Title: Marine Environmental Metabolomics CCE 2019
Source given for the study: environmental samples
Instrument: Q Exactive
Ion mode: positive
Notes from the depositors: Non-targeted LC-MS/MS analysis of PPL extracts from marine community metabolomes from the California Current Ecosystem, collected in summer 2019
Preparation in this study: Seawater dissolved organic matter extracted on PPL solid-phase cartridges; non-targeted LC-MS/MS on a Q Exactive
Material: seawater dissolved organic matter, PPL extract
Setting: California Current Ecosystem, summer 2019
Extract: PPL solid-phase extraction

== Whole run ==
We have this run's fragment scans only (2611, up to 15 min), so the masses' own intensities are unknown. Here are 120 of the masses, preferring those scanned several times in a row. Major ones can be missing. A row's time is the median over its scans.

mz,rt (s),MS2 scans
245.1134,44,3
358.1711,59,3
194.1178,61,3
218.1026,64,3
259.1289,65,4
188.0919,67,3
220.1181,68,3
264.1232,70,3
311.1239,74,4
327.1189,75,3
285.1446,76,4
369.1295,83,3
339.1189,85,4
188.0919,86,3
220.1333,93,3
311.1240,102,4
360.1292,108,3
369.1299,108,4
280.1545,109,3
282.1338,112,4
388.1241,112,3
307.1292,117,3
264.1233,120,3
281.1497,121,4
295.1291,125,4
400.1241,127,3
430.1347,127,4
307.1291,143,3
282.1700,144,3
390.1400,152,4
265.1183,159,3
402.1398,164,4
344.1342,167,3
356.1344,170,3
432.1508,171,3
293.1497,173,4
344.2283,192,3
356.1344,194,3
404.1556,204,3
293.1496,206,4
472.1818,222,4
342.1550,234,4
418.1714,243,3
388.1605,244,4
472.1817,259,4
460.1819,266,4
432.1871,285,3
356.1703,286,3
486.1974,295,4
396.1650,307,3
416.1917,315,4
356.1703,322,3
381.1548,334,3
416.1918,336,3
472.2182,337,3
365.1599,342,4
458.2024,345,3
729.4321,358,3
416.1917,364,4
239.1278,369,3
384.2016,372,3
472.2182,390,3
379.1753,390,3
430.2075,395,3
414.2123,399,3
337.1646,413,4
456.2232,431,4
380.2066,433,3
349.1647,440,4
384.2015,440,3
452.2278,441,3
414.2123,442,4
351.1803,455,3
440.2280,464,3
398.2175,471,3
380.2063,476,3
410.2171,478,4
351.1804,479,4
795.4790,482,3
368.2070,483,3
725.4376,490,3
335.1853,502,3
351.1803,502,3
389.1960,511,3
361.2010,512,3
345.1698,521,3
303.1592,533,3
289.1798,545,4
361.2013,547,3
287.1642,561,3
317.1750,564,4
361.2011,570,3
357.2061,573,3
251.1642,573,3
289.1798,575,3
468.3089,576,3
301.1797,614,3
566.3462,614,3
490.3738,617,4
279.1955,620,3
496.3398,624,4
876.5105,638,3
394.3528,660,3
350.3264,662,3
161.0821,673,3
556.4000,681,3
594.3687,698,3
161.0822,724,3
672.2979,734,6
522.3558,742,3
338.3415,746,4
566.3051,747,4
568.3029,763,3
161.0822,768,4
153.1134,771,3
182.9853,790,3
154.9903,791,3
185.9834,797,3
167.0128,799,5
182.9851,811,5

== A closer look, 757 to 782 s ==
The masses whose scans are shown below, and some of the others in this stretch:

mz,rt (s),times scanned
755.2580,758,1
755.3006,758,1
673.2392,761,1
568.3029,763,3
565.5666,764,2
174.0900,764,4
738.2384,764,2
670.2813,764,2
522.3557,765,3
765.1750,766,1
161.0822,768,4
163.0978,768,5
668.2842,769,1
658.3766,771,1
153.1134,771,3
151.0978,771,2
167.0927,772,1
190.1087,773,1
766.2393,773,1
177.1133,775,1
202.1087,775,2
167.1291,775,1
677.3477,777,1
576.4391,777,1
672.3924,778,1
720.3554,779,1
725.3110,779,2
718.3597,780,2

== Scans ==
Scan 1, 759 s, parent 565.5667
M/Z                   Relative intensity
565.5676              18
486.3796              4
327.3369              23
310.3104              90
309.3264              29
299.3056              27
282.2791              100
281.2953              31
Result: Ion formula C36H73N2O2+; adduct and structure open.

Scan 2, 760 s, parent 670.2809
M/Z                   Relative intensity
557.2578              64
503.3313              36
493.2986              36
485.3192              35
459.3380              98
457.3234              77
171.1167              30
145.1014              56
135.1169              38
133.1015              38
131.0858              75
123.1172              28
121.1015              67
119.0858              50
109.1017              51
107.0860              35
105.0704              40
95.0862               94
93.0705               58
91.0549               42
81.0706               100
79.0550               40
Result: Low-mass fragments fit 131.0858 C10H11+, 123.1172 C9H15+, 121.1015 C9H13+, 119.0858 C9H11+, 109.1017 C8H13+, 107.0860 C8H11+, 105.0704 C8H9+, 95.0862 C7H11+, 93.0705 C7H9+, 91.0549 C7H7+, 81.0706 C6H9+, 79.0550 C6H7+. Formula: undetermined. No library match.

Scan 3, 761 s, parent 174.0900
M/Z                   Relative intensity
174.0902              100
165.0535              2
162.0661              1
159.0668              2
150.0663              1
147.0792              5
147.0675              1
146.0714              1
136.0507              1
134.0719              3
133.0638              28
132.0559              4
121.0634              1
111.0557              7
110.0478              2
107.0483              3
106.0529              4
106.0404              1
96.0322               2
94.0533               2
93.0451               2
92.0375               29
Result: Neutral losses: HCN to 147.0792. Low-mass fragments fit 159.0668 C8H7N4+, 134.0719 C7H8N3+, 132.0559 C7H6N3+. Formula: undetermined. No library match.

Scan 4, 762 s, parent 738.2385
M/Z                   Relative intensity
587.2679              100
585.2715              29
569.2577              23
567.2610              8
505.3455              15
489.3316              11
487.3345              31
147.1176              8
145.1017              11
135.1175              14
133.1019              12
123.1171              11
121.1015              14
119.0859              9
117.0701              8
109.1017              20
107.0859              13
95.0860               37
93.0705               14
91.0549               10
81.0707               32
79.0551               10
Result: Low-mass fragments fit 147.1176 C11H15+, 135.1175 C10H15+, 123.1171 C9H15+, 121.1015 C9H13+, 119.0859 C9H11+, 117.0701 C9H9+, 109.1017 C8H13+, 107.0859 C8H11+, 95.0860 C7H11+, 93.0705 C7H9+, 91.0549 C7H7+. Formula: undetermined. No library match.

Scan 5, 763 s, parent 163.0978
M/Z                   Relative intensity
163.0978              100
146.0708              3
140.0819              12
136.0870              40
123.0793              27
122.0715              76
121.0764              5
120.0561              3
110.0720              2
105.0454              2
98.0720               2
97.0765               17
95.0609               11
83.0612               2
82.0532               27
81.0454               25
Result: Ion formula C8H11N4+; adduct and structure open. Estimated probability 1.00.
Annotated peaks: 163.0978: C8H11N4+ (precursor); 136.0870: C7H10N3+; 123.0793: C6H9N3+•; 122.0715: C6H8N3+; 121.0764: C7H9N2+; 97.0765: C5H9N2+; 95.0609: C5H7N2+; 81.0454: C4H5N2+

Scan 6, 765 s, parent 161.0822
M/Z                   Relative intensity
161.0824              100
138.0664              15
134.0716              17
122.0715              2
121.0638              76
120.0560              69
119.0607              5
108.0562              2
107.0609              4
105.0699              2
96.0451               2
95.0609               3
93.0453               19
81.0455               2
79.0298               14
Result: Ion formula C8H9N4+; adduct and structure open. Estimated probability 1.00.
Annotated peaks: 161.0824: C8H9N4+ (precursor); 134.0716: C7H8N3+; 121.0638: C6H7N3+•; 120.0560: C6H6N3+; 119.0607: C7H7N2+; 107.0609: C6H7N2+; 95.0609: C5H7N2+; 93.0453: C5H5N2+; 79.0298: C4H3N2+

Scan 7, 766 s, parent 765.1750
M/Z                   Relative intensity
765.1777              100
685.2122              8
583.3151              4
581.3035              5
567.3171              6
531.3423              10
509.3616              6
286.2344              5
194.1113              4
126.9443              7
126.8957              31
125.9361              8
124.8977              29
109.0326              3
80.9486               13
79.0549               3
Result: Neutral losses: HPO3 to 685.2122. Low-mass fragments fit 79.0549 C6H7+. Formula: undetermined. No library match.

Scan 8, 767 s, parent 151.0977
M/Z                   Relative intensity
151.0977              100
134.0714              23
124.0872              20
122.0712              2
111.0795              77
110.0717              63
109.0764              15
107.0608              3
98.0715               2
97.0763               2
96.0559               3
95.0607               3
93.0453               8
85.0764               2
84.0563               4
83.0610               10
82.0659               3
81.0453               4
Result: Ion formula C7H11N4+; adduct and structure open. Estimated probability 0.99.
Annotated peaks: 151.0977: C7H11N4+ (precursor); 134.0714: C7H8N3+; 124.0872: C6H10N3+; 110.0717: C5H8N3+; 109.0764: C6H9N2+; 107.0608: C6H7N2+; 95.0607: C5H7N2+; 93.0453: C5H5N2+; 84.0563: C3H6N3+; 83.0610: C4H7N2+; 82.0659: C5H8N+; 81.0453: C4H5N2+

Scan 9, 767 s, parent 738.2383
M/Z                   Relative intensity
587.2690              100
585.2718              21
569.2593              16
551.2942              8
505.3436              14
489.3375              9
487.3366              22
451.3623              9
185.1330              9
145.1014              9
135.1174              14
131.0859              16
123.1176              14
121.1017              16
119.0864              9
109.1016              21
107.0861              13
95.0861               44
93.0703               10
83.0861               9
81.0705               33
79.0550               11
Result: Low-mass fragments fit 135.1174 C10H15+, 131.0859 C10H11+, 123.1176 C9H15+, 121.1017 C9H13+, 119.0864 C9H11+, 109.1016 C8H13+, 107.0861 C8H11+, 95.0861 C7H11+, 93.0703 C7H9+, 83.0861 C6H11+, 81.0705 C6H9+, 79.0550 C6H7+. Formula: undetermined. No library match.

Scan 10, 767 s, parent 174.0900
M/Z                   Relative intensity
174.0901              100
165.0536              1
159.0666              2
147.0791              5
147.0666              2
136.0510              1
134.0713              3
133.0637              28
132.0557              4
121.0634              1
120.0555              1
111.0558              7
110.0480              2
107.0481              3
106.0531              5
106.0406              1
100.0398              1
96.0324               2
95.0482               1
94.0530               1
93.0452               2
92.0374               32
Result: Neutral losses: HCN to 147.0791. Low-mass fragments fit 147.0666 C7H7N4+, 132.0557 C7H6N3+. Formula: undetermined. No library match.

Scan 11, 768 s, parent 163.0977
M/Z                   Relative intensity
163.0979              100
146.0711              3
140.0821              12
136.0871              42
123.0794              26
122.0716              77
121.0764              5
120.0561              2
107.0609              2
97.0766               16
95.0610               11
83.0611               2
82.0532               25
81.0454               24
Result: Ion formula C8H11N4+; adduct and structure open. Estimated probability 1.00.
Annotated peaks: 163.0979: C8H11N4+ (precursor); 136.0871: C7H10N3+; 123.0794: C6H9N3+•; 122.0716: C6H8N3+; 121.0764: C7H9N2+; 97.0766: C5H9N2+; 95.0610: C5H7N2+; 81.0454: C4H5N2+

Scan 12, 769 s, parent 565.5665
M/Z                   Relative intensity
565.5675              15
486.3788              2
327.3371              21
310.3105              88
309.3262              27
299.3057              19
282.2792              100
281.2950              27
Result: Ion formula C36H73N2O2+; adduct and structure open.

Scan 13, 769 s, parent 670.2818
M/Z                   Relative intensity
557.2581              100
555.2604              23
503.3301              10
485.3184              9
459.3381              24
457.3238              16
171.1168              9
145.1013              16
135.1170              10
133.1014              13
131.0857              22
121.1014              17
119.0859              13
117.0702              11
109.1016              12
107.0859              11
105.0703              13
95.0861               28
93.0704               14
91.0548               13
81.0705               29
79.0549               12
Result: Low-mass fragments fit 135.1170 C10H15+, 131.0857 C10H11+, 121.1014 C9H13+, 119.0859 C9H11+, 117.0702 C9H9+, 109.1016 C8H13+, 107.0859 C8H11+, 105.0703 C8H9+, 95.0861 C7H11+, 93.0704 C7H9+, 91.0548 C7H7+, 81.0705 C6H9+, 79.0549 C6H7+. Formula: undetermined. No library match.

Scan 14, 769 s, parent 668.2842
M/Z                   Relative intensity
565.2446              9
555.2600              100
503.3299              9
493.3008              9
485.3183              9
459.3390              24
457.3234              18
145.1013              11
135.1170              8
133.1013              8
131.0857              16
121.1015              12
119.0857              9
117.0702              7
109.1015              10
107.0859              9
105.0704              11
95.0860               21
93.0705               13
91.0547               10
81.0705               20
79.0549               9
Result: Low-mass fragments fit 135.1170 C10H15+, 131.0857 C10H11+, 121.1015 C9H13+, 119.0857 C9H11+, 117.0702 C9H9+, 109.1015 C8H13+, 107.0859 C8H11+, 105.0704 C8H9+, 95.0860 C7H11+, 93.0705 C7H9+, 91.0547 C7H7+, 81.0705 C6H9+, 79.0549 C6H7+. Formula: undetermined. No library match.

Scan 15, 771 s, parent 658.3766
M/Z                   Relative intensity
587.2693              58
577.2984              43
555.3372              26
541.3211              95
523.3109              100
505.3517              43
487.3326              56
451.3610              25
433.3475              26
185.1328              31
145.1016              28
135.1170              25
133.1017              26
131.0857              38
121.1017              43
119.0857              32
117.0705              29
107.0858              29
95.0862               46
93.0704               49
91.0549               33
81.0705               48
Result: Low-mass fragments fit 135.1170 C10H15+, 131.0857 C10H11+, 121.1017 C9H13+, 119.0857 C9H11+, 117.0705 C9H9+, 107.0858 C8H11+, 95.0862 C7H11+, 93.0704 C7H9+, 91.0549 C7H7+, 81.0705 C6H9+. Formula: undetermined. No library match.

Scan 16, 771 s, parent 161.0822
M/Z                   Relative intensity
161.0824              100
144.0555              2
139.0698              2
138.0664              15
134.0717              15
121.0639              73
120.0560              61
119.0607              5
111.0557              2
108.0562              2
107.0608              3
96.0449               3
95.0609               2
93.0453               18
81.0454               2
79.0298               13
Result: Ion formula C8H9N4+; adduct and structure open. Estimated probability 1.00.
Annotated peaks: 161.0824: C8H9N4+ (precursor); 134.0717: C7H8N3+; 121.0639: C6H7N3+•; 120.0560: C6H6N3+; 119.0607: C7H7N2+; 107.0608: C6H7N2+; 93.0453: C5H5N2+; 79.0298: C4H3N2+

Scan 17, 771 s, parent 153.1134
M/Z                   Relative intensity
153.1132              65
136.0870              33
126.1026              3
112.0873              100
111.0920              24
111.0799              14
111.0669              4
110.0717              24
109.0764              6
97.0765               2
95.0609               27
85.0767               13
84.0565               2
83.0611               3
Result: Ion formula C7H13N4+; adduct and structure open. Estimated probability 1.00.
Annotated peaks: 153.1132: C7H13N4+ (precursor); 136.0870: C7H10N3+; 112.0873: C5H10N3+; 111.0920: C6H11N2+; 110.0717: C5H8N3+; 109.0764: C6H9N2+; 95.0609: C5H7N2+; 85.0767: C4H9N2+

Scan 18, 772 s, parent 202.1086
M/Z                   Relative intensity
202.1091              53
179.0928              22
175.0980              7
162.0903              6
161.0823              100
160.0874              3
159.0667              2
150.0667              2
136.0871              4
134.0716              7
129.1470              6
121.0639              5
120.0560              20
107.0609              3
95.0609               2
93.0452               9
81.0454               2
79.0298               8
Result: Ion formula C10H12N5+; adduct and structure open. Estimated probability 0.99.
Annotated peaks: 202.1091: C10H12N5+ (precursor); 175.0980: C9H11N4+; 161.0823: C8H9N4+; 136.0871: C7H10N3+; 134.0716: C7H8N3+; 120.0560: C6H6N3+; 93.0452: C5H5N2+; 79.0298: C4H3N2+

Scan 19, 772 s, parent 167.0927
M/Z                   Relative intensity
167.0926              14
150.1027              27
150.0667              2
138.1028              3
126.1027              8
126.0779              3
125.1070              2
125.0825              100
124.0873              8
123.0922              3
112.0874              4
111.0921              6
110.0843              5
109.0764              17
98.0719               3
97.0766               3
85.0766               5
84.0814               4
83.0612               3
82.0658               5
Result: C7H11N4O+; most likely C7H10N4O as [M+H]+. No structure assigned. Estimated probability 0.90.
Annotated peaks: 167.0926: C7H11N4O+ (precursor); 125.0825: C5H9N4+; 124.0873: C6H10N3+; 112.0874: C5H10N3+; 111.0921: C6H11N2+; 109.0764: C6H9N2+; 85.0766: C4H9N2+; 82.0658: C5H8N+
Possible structures for C7H10N4O [M+H]+ (probability): CC(=O)Nc1nc(C)nc(C)n1 (in silico): 0.09; CC(=O)Nc1nnc(C)c(C)n1 (in silico): 0.05; N-(4-amino-2-methylpyrimidin-5-yl)acetamide, CC(=O)Nc1cnc(C)nc1N: 0.04; other: 0.82

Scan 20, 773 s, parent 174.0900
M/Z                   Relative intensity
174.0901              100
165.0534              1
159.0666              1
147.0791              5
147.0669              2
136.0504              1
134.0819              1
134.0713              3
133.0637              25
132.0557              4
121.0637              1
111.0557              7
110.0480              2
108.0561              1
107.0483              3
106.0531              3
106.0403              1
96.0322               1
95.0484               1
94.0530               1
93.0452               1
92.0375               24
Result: Neutral losses: HCN to 147.0791. Low-mass fragments fit 147.0669 C7H7N4+, 134.0713 C7H8N3+, 132.0557 C7H6N3+. Formula: undetermined. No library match.

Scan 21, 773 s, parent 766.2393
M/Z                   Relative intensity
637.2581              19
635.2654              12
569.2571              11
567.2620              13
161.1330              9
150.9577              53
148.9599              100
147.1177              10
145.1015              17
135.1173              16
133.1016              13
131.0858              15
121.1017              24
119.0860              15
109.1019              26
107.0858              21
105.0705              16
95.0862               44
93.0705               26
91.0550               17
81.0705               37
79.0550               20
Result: Low-mass fragments fit 161.1330 C12H17+, 147.1177 C11H15+, 135.1173 C10H15+, 131.0858 C10H11+, 121.1017 C9H13+, 119.0860 C9H11+, 109.1019 C8H13+, 107.0858 C8H11+, 105.0705 C8H9+, 95.0862 C7H11+, 93.0705 C7H9+, 91.0550 C7H7+, 81.0705 C6H9+, 79.0550 C6H7+. Formula: undetermined. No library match.

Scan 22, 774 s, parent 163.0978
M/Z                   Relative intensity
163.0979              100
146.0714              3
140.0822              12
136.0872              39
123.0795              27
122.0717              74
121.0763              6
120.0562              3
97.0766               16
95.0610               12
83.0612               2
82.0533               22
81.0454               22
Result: Ion formula C8H11N4+; adduct and structure open. Estimated probability 1.00.
Annotated peaks: 163.0979: C8H11N4+ (precursor); 146.0714: C8H8N3+; 136.0872: C7H10N3+; 123.0795: C6H9N3+•; 122.0717: C6H8N3+; 121.0763: C7H9N2+; 97.0766: C5H9N2+; 95.0610: C5H7N2+; 81.0454: C4H5N2+

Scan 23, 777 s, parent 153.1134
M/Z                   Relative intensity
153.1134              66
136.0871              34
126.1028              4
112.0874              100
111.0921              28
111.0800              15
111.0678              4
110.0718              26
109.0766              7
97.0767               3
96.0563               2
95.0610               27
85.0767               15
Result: Ion formula C7H13N4+; adduct and structure open. Estimated probability 1.00.
Annotated peaks: 153.1134: C7H13N4+ (precursor); 136.0871: C7H10N3+; 112.0874: C5H10N3+; 111.0921: C6H11N2+; 110.0718: C5H8N3+; 109.0766: C6H9N2+; 95.0610: C5H7N2+; 85.0767: C4H9N2+

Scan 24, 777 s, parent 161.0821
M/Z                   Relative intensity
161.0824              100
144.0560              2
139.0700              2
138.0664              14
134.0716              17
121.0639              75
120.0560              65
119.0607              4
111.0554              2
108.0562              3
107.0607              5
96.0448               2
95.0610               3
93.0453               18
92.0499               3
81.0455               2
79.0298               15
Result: Ion formula C8H9N4+; adduct and structure open. Estimated probability 1.00.
Annotated peaks: 161.0824: C8H9N4+ (precursor); 134.0716: C7H8N3+; 121.0639: C6H7N3+•; 120.0560: C6H6N3+; 119.0607: C7H7N2+; 107.0607: C6H7N2+; 95.0610: C5H7N2+; 93.0453: C5H5N2+; 79.0298: C4H3N2+

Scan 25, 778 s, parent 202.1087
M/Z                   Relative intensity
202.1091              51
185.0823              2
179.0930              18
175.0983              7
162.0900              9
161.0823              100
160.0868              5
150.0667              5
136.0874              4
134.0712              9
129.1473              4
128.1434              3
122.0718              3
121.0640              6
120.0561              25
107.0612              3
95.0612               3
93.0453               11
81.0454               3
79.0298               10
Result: Ion formula C10H12N5+; adduct and structure open. Estimated probability 0.99.
Annotated peaks: 202.1091: C10H12N5+ (precursor); 175.0983: C9H11N4+; 161.0823: C8H9N4+; 160.0868: C9H10N3+; 136.0874: C7H10N3+; 134.0712: C7H8N3+; 120.0561: C6H6N3+; 93.0453: C5H5N2+; 79.0298: C4H3N2+

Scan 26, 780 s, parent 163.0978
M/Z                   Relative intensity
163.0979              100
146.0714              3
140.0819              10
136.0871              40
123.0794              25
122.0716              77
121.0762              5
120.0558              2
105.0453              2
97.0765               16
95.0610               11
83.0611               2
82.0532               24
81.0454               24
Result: Ion formula C8H11N4+; adduct and structure open. Estimated probability 1.00.
Annotated peaks: 163.0979: C8H11N4+ (precursor); 136.0871: C7H10N3+; 123.0794: C6H9N3+•; 122.0716: C6H8N3+; 121.0762: C7H9N2+; 97.0765: C5H9N2+; 95.0610: C5H7N2+; 81.0454: C4H5N2+

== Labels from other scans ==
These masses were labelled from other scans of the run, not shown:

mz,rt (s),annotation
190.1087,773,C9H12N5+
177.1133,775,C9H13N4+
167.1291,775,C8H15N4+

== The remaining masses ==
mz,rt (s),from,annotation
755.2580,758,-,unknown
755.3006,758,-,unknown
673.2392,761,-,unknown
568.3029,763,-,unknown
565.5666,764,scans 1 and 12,probably C36H73N2O2+
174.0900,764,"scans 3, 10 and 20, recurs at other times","unknown (perhaps background, or a peak's tail)"
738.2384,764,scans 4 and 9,unknown
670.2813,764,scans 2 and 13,unknown
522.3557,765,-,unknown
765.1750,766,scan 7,unknown
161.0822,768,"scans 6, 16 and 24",C8H9N4+
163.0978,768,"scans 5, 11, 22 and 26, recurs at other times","C8H11N4+ (perhaps background, or a peak's tail)"
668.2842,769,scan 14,unknown
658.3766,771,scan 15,unknown
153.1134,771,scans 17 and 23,C7H13N4+
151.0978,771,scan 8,C7H11N4+
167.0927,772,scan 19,probably C7H10N4O [M+H]+
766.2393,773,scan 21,unknown
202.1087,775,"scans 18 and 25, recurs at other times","C10H12N5+ (perhaps background, or a peak's tail)"
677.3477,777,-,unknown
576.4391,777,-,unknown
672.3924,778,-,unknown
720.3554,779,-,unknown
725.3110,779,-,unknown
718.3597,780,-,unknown